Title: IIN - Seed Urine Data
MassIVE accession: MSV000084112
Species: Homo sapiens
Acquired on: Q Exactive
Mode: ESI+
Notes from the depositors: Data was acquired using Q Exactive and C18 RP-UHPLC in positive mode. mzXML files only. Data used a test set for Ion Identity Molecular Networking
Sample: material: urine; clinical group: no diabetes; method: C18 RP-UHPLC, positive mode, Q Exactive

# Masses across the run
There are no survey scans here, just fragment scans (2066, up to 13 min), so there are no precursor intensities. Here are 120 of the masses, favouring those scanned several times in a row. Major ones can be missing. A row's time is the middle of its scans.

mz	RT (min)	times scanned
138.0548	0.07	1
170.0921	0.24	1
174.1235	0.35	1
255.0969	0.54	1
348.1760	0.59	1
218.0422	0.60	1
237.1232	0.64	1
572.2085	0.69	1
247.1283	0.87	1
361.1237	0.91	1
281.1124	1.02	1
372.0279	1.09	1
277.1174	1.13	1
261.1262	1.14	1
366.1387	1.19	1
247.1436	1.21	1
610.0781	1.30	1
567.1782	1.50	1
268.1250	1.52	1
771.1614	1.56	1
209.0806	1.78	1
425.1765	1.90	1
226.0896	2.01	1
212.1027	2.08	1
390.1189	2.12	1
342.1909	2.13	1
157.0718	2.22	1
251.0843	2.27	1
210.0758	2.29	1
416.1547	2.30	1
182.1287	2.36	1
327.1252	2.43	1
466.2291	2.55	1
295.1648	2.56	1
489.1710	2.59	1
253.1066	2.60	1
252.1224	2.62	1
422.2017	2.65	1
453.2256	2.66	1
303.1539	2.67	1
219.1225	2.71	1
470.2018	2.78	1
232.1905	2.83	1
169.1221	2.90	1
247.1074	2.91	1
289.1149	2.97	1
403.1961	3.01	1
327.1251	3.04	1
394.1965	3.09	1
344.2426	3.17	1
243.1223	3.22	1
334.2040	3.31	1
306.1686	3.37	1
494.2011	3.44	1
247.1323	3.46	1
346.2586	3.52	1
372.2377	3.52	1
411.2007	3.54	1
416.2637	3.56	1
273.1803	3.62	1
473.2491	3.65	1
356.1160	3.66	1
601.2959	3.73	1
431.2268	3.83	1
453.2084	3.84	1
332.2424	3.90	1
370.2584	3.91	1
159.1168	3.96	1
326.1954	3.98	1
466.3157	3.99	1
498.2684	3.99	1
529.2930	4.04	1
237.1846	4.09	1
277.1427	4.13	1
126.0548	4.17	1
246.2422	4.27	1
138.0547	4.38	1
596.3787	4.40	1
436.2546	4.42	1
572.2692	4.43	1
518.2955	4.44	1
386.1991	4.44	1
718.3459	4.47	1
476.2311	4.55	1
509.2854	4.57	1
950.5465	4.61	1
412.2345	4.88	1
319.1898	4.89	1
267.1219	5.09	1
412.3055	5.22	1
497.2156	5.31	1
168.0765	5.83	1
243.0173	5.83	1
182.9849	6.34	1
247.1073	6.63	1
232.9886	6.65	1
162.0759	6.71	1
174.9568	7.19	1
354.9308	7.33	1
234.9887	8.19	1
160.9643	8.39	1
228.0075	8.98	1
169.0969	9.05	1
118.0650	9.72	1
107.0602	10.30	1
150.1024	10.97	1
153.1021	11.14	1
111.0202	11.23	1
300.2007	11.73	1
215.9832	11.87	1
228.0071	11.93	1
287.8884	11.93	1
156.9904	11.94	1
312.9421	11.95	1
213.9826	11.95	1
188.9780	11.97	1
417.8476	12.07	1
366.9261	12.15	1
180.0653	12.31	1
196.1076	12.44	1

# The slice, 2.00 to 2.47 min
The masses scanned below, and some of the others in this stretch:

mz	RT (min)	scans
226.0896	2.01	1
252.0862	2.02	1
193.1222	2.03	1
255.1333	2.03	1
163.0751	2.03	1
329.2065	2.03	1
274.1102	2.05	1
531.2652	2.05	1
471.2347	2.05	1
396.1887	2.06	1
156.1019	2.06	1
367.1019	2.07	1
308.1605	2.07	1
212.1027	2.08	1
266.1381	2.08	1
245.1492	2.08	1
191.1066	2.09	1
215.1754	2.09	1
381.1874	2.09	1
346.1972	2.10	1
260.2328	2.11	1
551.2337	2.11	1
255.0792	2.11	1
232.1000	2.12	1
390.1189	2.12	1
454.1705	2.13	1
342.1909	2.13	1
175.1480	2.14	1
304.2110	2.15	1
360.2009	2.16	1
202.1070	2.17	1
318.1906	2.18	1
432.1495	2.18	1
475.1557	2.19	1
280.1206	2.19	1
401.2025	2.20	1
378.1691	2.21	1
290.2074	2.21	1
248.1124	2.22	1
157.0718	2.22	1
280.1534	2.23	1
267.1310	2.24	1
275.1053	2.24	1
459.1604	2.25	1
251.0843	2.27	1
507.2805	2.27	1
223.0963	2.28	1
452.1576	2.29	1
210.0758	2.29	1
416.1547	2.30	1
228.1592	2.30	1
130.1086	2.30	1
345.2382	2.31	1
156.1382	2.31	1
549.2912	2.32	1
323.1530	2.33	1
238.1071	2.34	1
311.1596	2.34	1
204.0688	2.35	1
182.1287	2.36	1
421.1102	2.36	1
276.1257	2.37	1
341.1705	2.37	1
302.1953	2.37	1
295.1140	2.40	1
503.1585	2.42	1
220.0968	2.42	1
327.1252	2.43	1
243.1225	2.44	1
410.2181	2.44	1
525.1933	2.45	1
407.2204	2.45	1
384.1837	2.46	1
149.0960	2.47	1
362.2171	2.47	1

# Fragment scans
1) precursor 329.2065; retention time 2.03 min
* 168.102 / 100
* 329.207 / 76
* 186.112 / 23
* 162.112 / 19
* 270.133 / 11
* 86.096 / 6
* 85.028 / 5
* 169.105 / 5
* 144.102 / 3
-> Ion C16H29N2O5+, likely [M+H]+ of C16H28N2O5; structure open. Confidence 0.82.
Structure candidates for C16H28N2O5 [M+H]+, most likely first:
  C[N+](C)(C)CC(CC(=O)[O-])OC(=O)CCC(=O)N1CCCCC1 (in silico), p=0.18
  other, p=0.82
Annotated peaks:
  m/z 329.207 precursor
  m/z 270.133 C13H20NO5+
  m/z 186.112 C9H16NO3+
  m/z 168.102 C9H14NO2+
  m/z 162.112 C7H16NO3+
  m/z 86.096 C5H12N+
  m/z 85.028 C4H5O2+

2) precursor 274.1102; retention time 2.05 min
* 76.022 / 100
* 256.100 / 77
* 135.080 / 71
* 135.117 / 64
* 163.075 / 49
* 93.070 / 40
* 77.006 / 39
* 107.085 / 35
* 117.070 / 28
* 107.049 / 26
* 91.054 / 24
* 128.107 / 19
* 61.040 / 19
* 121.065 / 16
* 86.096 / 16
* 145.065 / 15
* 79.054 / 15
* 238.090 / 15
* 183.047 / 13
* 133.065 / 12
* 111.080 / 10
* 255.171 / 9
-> Best ion formula, uncertain: C12H20NO4S+. Confidence 0.76.
Annotated peaks:
  m/z 256.100 C12H18NO3S+
  m/z 238.090 C12H16NO2S+
  m/z 183.047 C9H11O2S+
  m/z 163.075 C10H11O2+
  m/z 145.065 C10H9O+
  m/z 135.117 C10H15+
  m/z 135.080 C9H11O+
  m/z 133.065 C9H9O+
  m/z 128.107 C7H14NO+
  m/z 121.065 C8H9O+
  m/z 117.070 C9H9+
  m/z 111.080 C7H11O+
  m/z 107.085 C8H11+
  m/z 107.049 C7H7O+
  m/z 93.070 C7H9+
  m/z 91.054 C7H7+
  m/z 86.096 C5H12N+
  m/z 79.054 C6H7+
  m/z 77.006 C2H5OS+
  m/z 76.022 C2H6NS+

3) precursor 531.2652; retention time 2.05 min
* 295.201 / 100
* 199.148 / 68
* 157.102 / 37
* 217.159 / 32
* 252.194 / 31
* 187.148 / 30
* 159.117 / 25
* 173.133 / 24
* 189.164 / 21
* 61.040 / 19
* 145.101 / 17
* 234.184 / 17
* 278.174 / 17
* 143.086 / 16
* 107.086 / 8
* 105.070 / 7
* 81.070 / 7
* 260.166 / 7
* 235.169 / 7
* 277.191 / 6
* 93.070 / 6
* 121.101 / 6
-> Fragments with one fitting formula: 173.133 C13H17+, 159.117 C12H15+, 157.102 C12H13+, 145.101 C11H13+, 143.086 C11H11+, 121.101 C9H13+, 107.086 C8H11+, 105.070 C8H9+, 93.070 C7H9+, 81.070 C6H9+. Formula candidates: C23H39N4O10+, score 0.12.

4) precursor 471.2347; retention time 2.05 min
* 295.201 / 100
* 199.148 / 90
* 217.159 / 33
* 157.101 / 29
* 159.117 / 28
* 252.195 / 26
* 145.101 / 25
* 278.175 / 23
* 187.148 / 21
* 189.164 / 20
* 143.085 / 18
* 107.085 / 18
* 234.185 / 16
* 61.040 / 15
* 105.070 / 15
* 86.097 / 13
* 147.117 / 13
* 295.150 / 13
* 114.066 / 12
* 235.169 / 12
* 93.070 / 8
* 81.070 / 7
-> Fragments with one fitting formula: 159.117 C12H15+, 157.101 C12H13+, 147.117 C11H15+, 145.101 C11H13+, 143.085 C11H11+, 114.066 C4H8N3O+, 107.085 C8H11+, 105.070 C8H9+, 93.070 C7H9+, 86.097 C5H12N+, 81.070 C6H9+. Formula candidates: C23H31N6O5+, score 0.09.

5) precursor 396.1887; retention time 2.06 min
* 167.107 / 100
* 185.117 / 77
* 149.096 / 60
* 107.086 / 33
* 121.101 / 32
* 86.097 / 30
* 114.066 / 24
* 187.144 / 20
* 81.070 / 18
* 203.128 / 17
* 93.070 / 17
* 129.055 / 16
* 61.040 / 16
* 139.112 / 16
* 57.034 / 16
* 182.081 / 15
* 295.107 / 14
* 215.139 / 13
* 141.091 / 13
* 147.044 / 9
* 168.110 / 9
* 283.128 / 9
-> Fragments with one fitting formula: 149.096 C10H13O+, 141.091 C8H13O2+, 139.112 C9H15O+, 129.055 C6H9O3+, 121.101 C9H13+, 114.066 C4H8N3O+, 107.086 C8H11+, 93.070 C7H9+, 86.097 C5H12N+, 81.070 C6H9+, 57.034 C3H5O+. Often a marker: 86.097 (leucine or isoleucine immonium); isomers are possible.

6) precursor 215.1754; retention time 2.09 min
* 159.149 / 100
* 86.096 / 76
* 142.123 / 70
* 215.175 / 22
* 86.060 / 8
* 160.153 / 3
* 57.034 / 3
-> Ion formula C11H23N2O2+; adduct and structure open. Confidence 1.00. Class: Carboxylic acids and derivatives.
Annotated peaks:
  m/z 215.175 precursor
  m/z 159.149 C8H19N2O+
  m/z 142.123 C8H16NO+
  m/z 86.096 C5H12N+
  m/z 86.060 C4H8NO+

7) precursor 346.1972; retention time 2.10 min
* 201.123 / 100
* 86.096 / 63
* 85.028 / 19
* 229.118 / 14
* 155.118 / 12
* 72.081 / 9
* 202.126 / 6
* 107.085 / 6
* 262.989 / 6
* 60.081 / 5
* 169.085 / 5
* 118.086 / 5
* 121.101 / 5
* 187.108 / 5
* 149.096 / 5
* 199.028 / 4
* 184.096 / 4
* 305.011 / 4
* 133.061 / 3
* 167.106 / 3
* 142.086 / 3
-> Ion C15H28N3O6+, likely [M+H]+ of C15H27N3O6; structure open. Confidence 0.95.
Structure candidates for C15H27N3O6 [M+H]+, most likely first:
  Leu-Asp-Val, CC(C)CC(N)C(=O)NC(CC(=O)O)C(=O)NC(C(=O)O)C(C)C, p=0.14
  Asp-Leu-Val, CC(C)CC(NC(=O)C(N)CC(=O)O)C(=O)NC(C(=O)O)C(C)C, p=0.13
  Asp-Ile-Val, CCC(C)C(NC(=O)C(N)CC(=O)O)C(=O)NC(C(=O)O)C(C)C, p=0.08
  Ile-Asp-Val, CCC(C)C(N)C(=O)NC(CC(=O)O)C(=O)NC(C(=O)O)C(C)C, p=0.05
  other, p=0.60
Annotated peaks:
  m/z 229.118 C10H17N2O4+
  m/z 201.123 C9H17N2O3+
  m/z 187.108 C8H15N2O3+
  m/z 184.096 C9H14NO3+
  m/z 169.085 C9H13O3+
  m/z 155.118 C8H15N2O+
  m/z 149.096 C10H13O+
  m/z 121.101 C9H13+
  m/z 118.086 C5H12NO2+
  m/z 107.085 C8H11+
  m/z 86.096 C5H12N+
  m/z 85.028 C4H5O2+
  m/z 72.081 C4H10N+
  m/z 60.081 C3H10N+

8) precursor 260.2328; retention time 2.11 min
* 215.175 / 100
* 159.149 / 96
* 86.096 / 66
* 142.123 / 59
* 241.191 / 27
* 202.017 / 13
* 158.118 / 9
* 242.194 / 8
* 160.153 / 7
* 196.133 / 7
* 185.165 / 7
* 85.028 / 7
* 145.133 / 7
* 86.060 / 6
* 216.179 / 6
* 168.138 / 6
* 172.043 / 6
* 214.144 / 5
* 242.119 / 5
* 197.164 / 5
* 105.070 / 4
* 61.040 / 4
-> Ion C13H30N3O2+, likely [M+NH4]+ of C13H26N2O2; structure open. Confidence 0.80.
Annotated peaks:
  m/z 215.175 C11H23N2O2+
  m/z 197.164 C11H21N2O+
  m/z 185.165 C10H21N2O+
  m/z 168.138 C10H18NO+
  m/z 159.149 C8H19N2O+
  m/z 158.118 C8H16NO2+
  m/z 145.133 C7H17N2O+
  m/z 142.123 C8H16NO+
  m/z 105.070 C8H9+
  m/z 86.096 C5H12N+
  m/z 86.060 C4H8NO+
  m/z 85.028 C4H5O2+

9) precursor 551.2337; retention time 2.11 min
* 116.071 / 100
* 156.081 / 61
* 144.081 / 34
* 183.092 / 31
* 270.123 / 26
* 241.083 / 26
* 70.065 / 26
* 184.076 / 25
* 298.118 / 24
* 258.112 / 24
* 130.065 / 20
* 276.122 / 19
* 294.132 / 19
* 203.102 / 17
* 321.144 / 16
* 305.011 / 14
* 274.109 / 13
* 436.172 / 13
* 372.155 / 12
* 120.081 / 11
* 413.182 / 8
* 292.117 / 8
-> Ion C25H35N4O10+, likely [M+H]+ of C25H34N4O10; structure open. Confidence 0.93.
Annotated peaks:
  m/z 436.172 C20H26N3O8+
  m/z 413.182 C21H25N4O5+
  m/z 372.155 C19H22N3O5+
  m/z 321.144 C16H21N2O5+
  m/z 298.118 C16H16N3O3+
  m/z 274.109 C18H14N2O+•
  m/z 270.123 C15H16N3O2+
  m/z 258.112 C15H16NO3+
  m/z 241.083 C10H13N2O5+
  m/z 203.102 C8H15N2O4+
  m/z 184.076 C12H10NO+
  m/z 183.092 C12H11N2+
  m/z 156.081 C11H10N+
  m/z 144.081 C10H10N+
  m/z 130.065 C9H8N+
  m/z 120.081 C8H10N+
  m/z 116.071 C5H10NO2+
  m/z 70.065 C4H8N+

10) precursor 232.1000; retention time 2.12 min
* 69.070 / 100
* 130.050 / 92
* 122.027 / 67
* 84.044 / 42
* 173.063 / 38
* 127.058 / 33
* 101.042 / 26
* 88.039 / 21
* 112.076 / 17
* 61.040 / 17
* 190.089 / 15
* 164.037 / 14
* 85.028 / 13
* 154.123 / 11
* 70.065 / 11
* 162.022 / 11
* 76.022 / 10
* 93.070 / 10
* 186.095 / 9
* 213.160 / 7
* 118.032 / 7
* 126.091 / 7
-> Ion C10H18NO3S+, likely [M+H]+ of C10H17NO3S; structure open. Confidence 0.75. Class: Carboxylic acids and derivatives.
Annotated peaks:
  m/z 190.089 C8H16NO2S+
  m/z 186.095 C9H16NOS+
  m/z 173.063 C8H13O2S+
  m/z 164.037 C5H10NO3S+
  m/z 162.022 C5H8NO3S+
  m/z 154.123 C9H16NO+
  m/z 130.050 C5H8NO3+
  m/z 127.058 C7H11S+
  m/z 126.091 C7H12NO+
  m/z 122.027 C3H8NO2S+
  m/z 118.032 C4H8NOS+
  m/z 112.076 C6H10NO+
  m/z 101.042 C5H9S+
  m/z 93.070 C7H9+
  m/z 88.039 C3H6NO2+
  m/z 85.028 C4H5O2+
  m/z 84.044 C4H6NO+
  m/z 76.022 C2H6NS+
  m/z 70.065 C4H8N+
  m/z 69.070 C5H9+

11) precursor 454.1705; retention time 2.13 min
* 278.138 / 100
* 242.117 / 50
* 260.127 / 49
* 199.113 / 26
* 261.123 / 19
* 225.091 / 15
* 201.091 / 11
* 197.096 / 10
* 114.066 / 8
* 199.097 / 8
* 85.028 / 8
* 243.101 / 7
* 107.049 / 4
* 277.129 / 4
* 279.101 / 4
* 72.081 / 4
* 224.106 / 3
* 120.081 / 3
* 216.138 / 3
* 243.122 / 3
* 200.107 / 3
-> Ion C21H28NO10+, likely [M+H]+ of C21H27NO10; structure open. Confidence 0.95.
Annotated peaks:
  m/z 279.101 C18H15O3+
  m/z 278.138 C15H20NO4+
  m/z 260.127 C15H18NO3+
  m/z 243.101 C15H15O3+
  m/z 242.117 C15H16NO2+
  m/z 225.091 C15H13O2+
  m/z 201.091 C13H13O2+
  m/z 199.097 C10H15O4+
  m/z 197.096 C14H13O+
  m/z 107.049 C7H7O+
  m/z 85.028 C4H5O2+

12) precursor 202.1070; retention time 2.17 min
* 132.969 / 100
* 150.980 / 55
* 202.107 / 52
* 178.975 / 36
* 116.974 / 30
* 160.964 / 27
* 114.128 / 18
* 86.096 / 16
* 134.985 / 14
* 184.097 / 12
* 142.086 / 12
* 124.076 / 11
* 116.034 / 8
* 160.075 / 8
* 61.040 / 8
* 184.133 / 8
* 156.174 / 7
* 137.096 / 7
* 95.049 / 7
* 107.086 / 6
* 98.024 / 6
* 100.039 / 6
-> Best ion formula, uncertain: C9H16NO4+. Another ion of the same compound would help confirm this. Some main peaks are unassigned, so the spectrum may be mixed.

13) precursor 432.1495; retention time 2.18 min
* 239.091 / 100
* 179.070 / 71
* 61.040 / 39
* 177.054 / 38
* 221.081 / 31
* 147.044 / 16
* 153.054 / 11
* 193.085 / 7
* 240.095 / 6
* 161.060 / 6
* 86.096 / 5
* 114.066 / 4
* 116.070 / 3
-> Ion C18H26NO11+, likely [M+NH4]+ of C18H22O11; structure open. Confidence 0.98. Class: Organooxygen compounds.
Annotated peaks:
  m/z 239.091 C12H15O5+
  m/z 221.081 C12H13O4+
  m/z 193.085 C11H13O3+
  m/z 179.070 C10H11O3+
  m/z 177.054 C10H9O3+
  m/z 161.060 C10H9O2+
  m/z 153.054 C8H9O3+
  m/z 147.044 C9H7O2+

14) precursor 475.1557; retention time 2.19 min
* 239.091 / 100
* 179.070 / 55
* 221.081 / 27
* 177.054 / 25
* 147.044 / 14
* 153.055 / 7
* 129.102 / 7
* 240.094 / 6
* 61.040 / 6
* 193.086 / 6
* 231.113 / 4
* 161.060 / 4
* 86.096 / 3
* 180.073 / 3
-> Formula candidates: C19H27N2O12+, score 0.64. If right, neutral C19H26N2O12, [M+H]+. If C19H27N2O12+: fragment formulas: 239.091 C12H15O5+, 221.081 C12H13O4+, 193.086 C11H13O3+, 179.070 C10H11O3+, 177.054 C10H9O3+, 153.055 C8H9O3+, 147.044 C9H7O2+, 129.102 C6H13N2O+.

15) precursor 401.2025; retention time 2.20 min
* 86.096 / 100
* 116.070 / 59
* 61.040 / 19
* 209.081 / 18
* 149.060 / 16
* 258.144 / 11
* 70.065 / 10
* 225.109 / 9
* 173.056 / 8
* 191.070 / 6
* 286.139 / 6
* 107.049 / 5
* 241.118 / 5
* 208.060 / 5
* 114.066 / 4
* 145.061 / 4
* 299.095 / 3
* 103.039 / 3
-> Ion C17H29N4O7+, likely [M+H]+ of C17H28N4O7; structure open. Confidence 0.98. Class: Carboxylic acids and derivatives.
Annotated peaks:
  m/z 286.139 C12H20N3O5+
  m/z 258.144 C11H20N3O4+
  m/z 241.118 C11H17N2O4+
  m/z 209.081 C11H13O4+
  m/z 208.060 C10H10NO4+
  m/z 191.070 C11H11O3+
  m/z 173.056 C6H9N2O4+
  m/z 149.060 C9H9O2+
  m/z 145.061 C5H9N2O3+
  m/z 116.070 C5H10NO2+
  m/z 114.066 C4H8N3O+
  m/z 107.049 C7H7O+
  m/z 86.096 C5H12N+
  m/z 70.065 C4H8N+

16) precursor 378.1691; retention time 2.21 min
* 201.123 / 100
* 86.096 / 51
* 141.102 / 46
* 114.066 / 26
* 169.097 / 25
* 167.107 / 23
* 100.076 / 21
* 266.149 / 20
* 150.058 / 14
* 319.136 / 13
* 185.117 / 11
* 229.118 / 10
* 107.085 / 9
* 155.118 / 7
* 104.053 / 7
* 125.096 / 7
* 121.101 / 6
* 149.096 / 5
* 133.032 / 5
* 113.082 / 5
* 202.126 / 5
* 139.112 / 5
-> Ion C15H28N3O6S+, likely [M+H]+ of C15H27N3O6S; structure open. Confidence 0.97. Class: Polypeptides.
Annotated peaks:
  m/z 266.149 C13H20N3O3+
  m/z 229.118 C10H17N2O4+
  m/z 201.123 C9H17N2O3+
  m/z 185.117 C10H17O3+
  m/z 169.097 C8H13N2O2+
  m/z 167.107 C10H15O2+
  m/z 155.118 C8H15N2O+
  m/z 150.058 C5H12NO2S+
  m/z 149.096 C10H13O+
  m/z 141.102 C7H13N2O+
  m/z 139.112 C9H15O+
  m/z 133.032 C5H9O2S+
  m/z 125.096 C8H13O+
  m/z 121.101 C9H13+
  m/z 114.066 C4H8N3O+
  m/z 107.085 C8H11+
  m/z 104.053 C4H10NS+
  m/z 100.076 C5H10NO+
  m/z 86.096 C5H12N+

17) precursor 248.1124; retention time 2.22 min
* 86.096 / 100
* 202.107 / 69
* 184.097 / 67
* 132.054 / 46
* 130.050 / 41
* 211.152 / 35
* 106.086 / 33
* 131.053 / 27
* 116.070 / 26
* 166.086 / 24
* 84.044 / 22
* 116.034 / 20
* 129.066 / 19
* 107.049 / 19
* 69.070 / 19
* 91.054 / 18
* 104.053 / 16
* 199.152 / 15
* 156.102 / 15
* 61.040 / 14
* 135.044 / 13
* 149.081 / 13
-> Ion C10H18NO6+, likely [M+H]+ of C10H17NO6; structure open. Confidence 0.98. Class: Carboxylic acids and derivatives.
Annotated peaks:
  m/z 202.107 C9H16NO4+
  m/z 184.097 C9H14NO3+
  m/z 166.086 C9H12NO2+
  m/z 156.102 C8H14NO2+
  m/z 149.081 C6H13O4+
  m/z 135.044 C8H7O2+
  m/z 130.050 C5H8NO3+
  m/z 116.070 C5H10NO2+
  m/z 116.034 C4H6NO3+
  m/z 107.049 C7H7O+
  m/z 106.086 C4H12NO2+
  m/z 91.054 C7H7+
  m/z 86.096 C5H12N+
  m/z 84.044 C4H6NO+
  m/z 69.070 C5H9+

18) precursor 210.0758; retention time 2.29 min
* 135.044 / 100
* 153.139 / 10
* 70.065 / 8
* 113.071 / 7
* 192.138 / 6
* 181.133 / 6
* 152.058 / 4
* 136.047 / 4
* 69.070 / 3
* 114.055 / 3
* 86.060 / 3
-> Ion formula C10H12NO4+; adduct and structure open. Confidence 1.00.
Annotated peaks:
  m/z 135.044 C8H7O2+
  m/z 70.065 C4H8N+

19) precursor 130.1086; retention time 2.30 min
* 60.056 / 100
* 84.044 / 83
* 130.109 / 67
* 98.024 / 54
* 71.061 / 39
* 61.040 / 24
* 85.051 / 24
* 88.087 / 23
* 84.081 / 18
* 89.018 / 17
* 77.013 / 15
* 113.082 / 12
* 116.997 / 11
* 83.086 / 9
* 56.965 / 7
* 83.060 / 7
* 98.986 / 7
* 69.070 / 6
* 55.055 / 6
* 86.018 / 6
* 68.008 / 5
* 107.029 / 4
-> Best ion formula, uncertain: C4H12N5+. The call may need more than this one scan.

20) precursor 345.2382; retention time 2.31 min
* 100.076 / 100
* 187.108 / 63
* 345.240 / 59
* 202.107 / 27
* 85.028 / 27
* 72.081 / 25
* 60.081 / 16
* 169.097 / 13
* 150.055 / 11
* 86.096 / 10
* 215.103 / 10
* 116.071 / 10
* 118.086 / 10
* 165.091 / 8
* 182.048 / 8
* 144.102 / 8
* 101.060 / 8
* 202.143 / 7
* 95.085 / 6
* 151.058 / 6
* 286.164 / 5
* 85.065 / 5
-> Formula candidates: C17H33N2O5+, score 0.67. If right, neutral C17H32N2O5, [M+H]+. If C17H33N2O5+: peaks explained: 286.164 C14H24NO5+, 215.103 C9H15N2O4+, 202.143 C10H20NO3+, 202.107 C9H16NO4+, 187.108 C8H15N2O3+, 169.097 C8H13N2O2+, 165.091 C10H13O2+, 150.055 C8H8NO2+, 144.102 C7H14NO2+, 118.086 C5H12NO2+, 116.071 C5H10NO2+, 101.060 C5H9O2+, 100.076 C5H10NO+, 95.085 C7H11+, 86.096 C5H12N+, 85.065 C5H9O+, 85.028 C4H5O2+, 72.081 C4H10N+, 60.081 C3H10N+.

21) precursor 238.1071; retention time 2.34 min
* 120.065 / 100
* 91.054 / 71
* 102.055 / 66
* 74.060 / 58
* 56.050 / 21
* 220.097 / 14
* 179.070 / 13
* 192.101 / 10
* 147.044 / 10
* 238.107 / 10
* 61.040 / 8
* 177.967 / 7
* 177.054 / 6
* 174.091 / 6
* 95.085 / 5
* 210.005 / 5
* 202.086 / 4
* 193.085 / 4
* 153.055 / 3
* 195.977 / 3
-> [M+H]+ of C12H15NO4; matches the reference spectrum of C(C(=O)NC(C(=O)O)C(C)O)c1ccccc1. Regioisomers cannot be ruled out by MS2.
Annotated peaks:
  m/z 238.107 precursor
  m/z 220.097 C12H14NO3+
  m/z 202.086 C12H12NO2+
  m/z 192.101 C11H14NO2+
  m/z 174.091 C11H12NO+
  m/z 120.065 C4H10NO3+ (*NC(C(=O)O)C(C)O)
  m/z 102.055 C4H8NO2+
  m/z 91.054 C7H7+ benzyl/tropylium
  m/z 74.060 C3H8NO+
  m/z 56.050 C3H6N+

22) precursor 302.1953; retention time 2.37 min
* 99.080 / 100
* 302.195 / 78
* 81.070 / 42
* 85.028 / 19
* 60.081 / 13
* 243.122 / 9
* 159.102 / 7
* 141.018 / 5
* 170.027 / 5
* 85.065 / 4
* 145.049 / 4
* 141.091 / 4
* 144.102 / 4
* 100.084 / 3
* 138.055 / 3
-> Ion C15H28NO5+, likely [M+H]+ of C15H27NO5; structure open. Confidence 0.92.
Structure candidates for C15H27NO5 [M+H]+, most likely first:
  CC1CCCC(CC(=O)OC(CC(=O)[O-])C[N+](C)(C)C)O1 (in silico), p=0.12
  CCC1CCC(CC(=O)OC(CC(=O)[O-])C[N+](C)(C)C)O1 (in silico), p=0.03
  other, p=0.85
Annotated peaks:
  m/z 302.195 precursor
  m/z 243.122 C12H19O5+
  m/z 159.102 C8H15O3+
  m/z 141.018 C6H5O4+
  m/z 99.080 C6H11O+
  m/z 85.028 C4H5O2+
  m/z 81.070 C6H9+
  m/z 60.081 C3H10N+

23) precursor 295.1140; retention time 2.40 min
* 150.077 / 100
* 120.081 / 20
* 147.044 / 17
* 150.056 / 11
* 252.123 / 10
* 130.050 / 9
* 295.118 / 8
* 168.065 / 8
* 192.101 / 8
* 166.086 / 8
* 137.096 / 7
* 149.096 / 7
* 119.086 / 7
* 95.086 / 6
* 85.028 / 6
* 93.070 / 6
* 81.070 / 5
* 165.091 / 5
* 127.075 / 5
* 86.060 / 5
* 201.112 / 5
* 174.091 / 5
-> Formula candidates: C11H15N6O4+, score 0.53. If right, neutral C11H14N6O4, [M+H]+. If C11H15N6O4+: fragments: 168.065 C8H10NO3+, 150.077 C6H8N5+, 130.050 C5H8NO3+, 127.075 C7H11O2+, 120.081 C8H10N+, 95.086 C7H11+, 93.070 C7H9+, 86.060 C4H8NO+, 85.028 C4H5O2+, 81.070 C6H9+.

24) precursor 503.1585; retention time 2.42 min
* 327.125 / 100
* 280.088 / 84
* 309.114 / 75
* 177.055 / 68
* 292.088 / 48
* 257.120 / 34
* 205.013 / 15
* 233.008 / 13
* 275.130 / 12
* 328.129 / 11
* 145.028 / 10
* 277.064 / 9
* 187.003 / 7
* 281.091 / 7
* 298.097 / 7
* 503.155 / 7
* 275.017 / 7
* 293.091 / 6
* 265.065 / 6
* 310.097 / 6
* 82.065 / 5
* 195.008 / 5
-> Best ion formula, uncertain: C25H28ClN2O7+. Confidence 0.58.
Structure candidates for C25H27ClN2O7 [M+H]+, most likely first:
  O=C(O)C1OC(Oc2cnc3c(c2)CCc2cc(Cl)ccc2C3=C2CCNCC2)C(O)C(O)C1O, p=0.19
  other, p=0.81
Annotated peaks:
  m/z 503.155 precursor
  m/z 327.125 C19H20ClN2O+
  m/z 309.114 C19H18ClN2+
  m/z 292.088 C19H15ClN+
  m/z 280.088 C18H15ClN+
  m/z 275.130 C16H20ClN2+
  m/z 257.120 C19H15N+•
  m/z 177.055 C10H9O3+
  m/z 145.028 C9H5O2+
  m/z 82.065 C5H8N+

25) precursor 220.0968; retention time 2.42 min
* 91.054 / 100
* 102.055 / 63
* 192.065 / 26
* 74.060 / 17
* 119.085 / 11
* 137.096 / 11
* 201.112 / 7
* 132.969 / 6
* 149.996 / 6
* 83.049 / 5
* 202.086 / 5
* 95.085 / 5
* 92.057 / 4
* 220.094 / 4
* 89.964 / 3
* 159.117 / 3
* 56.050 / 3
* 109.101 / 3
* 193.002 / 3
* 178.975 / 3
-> Comes out with scan 21, and together they fit one molecule, C12H15NO4, as [M+H]+ there and [M+H-H2O]+ here. The ion is then C12H14NO3+.
Annotated peaks:
  m/z 202.086 C12H12NO2+
  m/z 192.065 C10H10NO3+
  m/z 137.096 C9H13O+
  m/z 119.085 C9H11+
  m/z 102.055 C4H8NO2+
  m/z 95.085 C7H11+
  m/z 91.054 C7H7+
  m/z 83.049 C5H7O+
  m/z 74.060 C3H8NO+

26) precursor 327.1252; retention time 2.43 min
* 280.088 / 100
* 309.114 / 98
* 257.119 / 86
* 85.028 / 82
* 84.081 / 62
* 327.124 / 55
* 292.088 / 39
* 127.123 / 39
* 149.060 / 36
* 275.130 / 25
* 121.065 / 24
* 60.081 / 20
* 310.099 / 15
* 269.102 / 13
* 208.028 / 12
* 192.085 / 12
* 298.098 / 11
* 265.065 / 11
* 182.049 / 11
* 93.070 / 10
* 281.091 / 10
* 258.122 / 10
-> Level 4: C18H20N2O2P+.
Annotated peaks:
  m/z 327.124 precursor
  m/z 310.099 C18H17NO2P+
  m/z 298.098 C17H17NO2P+
  m/z 182.049 C9H11O2P+•

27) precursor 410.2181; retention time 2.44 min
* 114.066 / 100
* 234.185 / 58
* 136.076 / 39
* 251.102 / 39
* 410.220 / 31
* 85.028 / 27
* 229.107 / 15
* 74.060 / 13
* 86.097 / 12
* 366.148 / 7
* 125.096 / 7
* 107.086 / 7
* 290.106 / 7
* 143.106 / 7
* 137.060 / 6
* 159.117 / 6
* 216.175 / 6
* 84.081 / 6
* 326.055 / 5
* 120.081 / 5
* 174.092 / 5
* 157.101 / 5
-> Fragments with one fitting formula: 159.117 C12H15+, 157.101 C12H13+, 143.106 C8H15O2+, 136.076 C8H10NO+, 125.096 C8H13O+, 120.081 C8H10N+, 114.066 C4H8N3O+, 107.086 C8H11+, 86.097 C5H12N+, 85.028 C4H5O2+, 84.081 C5H10N+, 74.060 C3H8NO+. Often a marker: 136.076 (tyrosine immonium); isomers are possible. Formula candidates: C22H28N5O3+, score 0.16.

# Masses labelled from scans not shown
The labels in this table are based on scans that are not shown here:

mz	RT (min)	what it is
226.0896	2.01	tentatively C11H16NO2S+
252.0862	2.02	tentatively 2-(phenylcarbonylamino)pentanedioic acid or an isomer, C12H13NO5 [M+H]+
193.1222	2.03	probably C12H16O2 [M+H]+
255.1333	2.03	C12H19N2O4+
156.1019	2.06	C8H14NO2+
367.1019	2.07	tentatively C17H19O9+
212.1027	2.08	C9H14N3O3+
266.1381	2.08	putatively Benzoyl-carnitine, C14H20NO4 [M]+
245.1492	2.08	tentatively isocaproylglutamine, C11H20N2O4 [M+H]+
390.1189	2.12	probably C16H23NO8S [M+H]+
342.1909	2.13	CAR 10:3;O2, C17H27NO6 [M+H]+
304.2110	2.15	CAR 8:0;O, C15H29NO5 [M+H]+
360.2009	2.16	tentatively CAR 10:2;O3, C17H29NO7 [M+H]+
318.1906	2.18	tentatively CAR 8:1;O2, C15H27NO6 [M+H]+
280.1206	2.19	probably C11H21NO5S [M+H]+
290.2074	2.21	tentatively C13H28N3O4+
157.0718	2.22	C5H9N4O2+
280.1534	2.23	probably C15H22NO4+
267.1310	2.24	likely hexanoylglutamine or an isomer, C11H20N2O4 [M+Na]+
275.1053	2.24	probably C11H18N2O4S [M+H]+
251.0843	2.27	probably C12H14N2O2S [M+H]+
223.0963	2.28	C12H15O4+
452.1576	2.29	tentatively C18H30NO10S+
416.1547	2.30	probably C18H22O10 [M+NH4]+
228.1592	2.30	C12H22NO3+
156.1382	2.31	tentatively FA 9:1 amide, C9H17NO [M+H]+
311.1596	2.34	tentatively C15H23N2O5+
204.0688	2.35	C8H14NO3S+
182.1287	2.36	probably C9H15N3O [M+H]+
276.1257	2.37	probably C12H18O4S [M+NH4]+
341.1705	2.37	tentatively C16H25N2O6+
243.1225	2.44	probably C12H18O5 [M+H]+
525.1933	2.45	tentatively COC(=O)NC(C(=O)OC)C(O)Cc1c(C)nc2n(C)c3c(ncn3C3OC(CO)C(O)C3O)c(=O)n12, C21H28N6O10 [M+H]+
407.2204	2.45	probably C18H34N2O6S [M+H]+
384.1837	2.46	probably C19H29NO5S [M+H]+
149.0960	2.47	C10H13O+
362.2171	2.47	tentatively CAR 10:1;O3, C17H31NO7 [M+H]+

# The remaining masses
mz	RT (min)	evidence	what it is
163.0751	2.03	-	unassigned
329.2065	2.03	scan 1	probably C16H28N2O5 [M+H]+
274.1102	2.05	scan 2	tentatively C12H20NO4S+
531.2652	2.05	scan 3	unassigned
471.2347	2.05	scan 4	unassigned
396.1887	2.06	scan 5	unassigned
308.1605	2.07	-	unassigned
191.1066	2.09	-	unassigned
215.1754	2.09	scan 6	C11H23N2O2+
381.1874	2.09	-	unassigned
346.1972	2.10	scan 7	probably C15H27N3O6 [M+H]+
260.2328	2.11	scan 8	probably C13H26N2O2 [M+NH4]+
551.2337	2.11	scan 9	probably C25H34N4O10 [M+H]+
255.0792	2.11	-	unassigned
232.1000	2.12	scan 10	probably C10H17NO3S [M+H]+
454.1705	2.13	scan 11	probably C21H27NO10 [M+H]+
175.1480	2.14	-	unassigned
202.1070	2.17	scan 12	tentatively C9H16NO4+ (the spectrum may be mixed)
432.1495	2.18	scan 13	probably C18H22O11 [M+NH4]+
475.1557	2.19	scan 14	unassigned
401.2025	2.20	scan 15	probably C17H28N4O7 [M+H]+
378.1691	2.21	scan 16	probably C15H27N3O6S [M+H]+
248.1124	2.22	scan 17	probably C10H17NO6 [M+H]+
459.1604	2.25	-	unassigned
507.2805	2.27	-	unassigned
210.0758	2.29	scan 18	C10H12NO4+
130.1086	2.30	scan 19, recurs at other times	tentatively C4H12N5+ (perhaps background, or a peak's tail)
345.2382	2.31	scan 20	unassigned
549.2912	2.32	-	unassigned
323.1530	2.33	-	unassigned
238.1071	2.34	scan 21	putatively CC(O)C(NC(=O)Cc1ccccc1)C(=O)O, C12H15NO4 [M+H]+
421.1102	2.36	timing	probably [M+Na]+ of the molecule that gives 416.1547 (C18H22O10)
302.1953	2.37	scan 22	probably C15H27NO5 [M+H]+
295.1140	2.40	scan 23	unassigned
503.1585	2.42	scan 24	tentatively C25H28ClN2O7+
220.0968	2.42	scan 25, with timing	probably [M+H-H2O]+ of the molecule that gives 238.1071 (putatively CC(O)C(NC(=O)Cc1ccccc1)C(=O)O)
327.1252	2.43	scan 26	C18H20N2O2P+
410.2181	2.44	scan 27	unassigned

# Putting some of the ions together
- At 2.30 min, 2 masses probably come from one molecule, C18H22O10: 416.1547 [M+NH4]+ and 421.1102 [M+Na]+.
- At 2.34 min, 2 masses probably come from one molecule, putatively CC(O)C(NC(=O)Cc1ccccc1)C(=O)O (C12H15NO4): 238.1071 [M+H]+ and 220.0968 [M+H-H2O]+.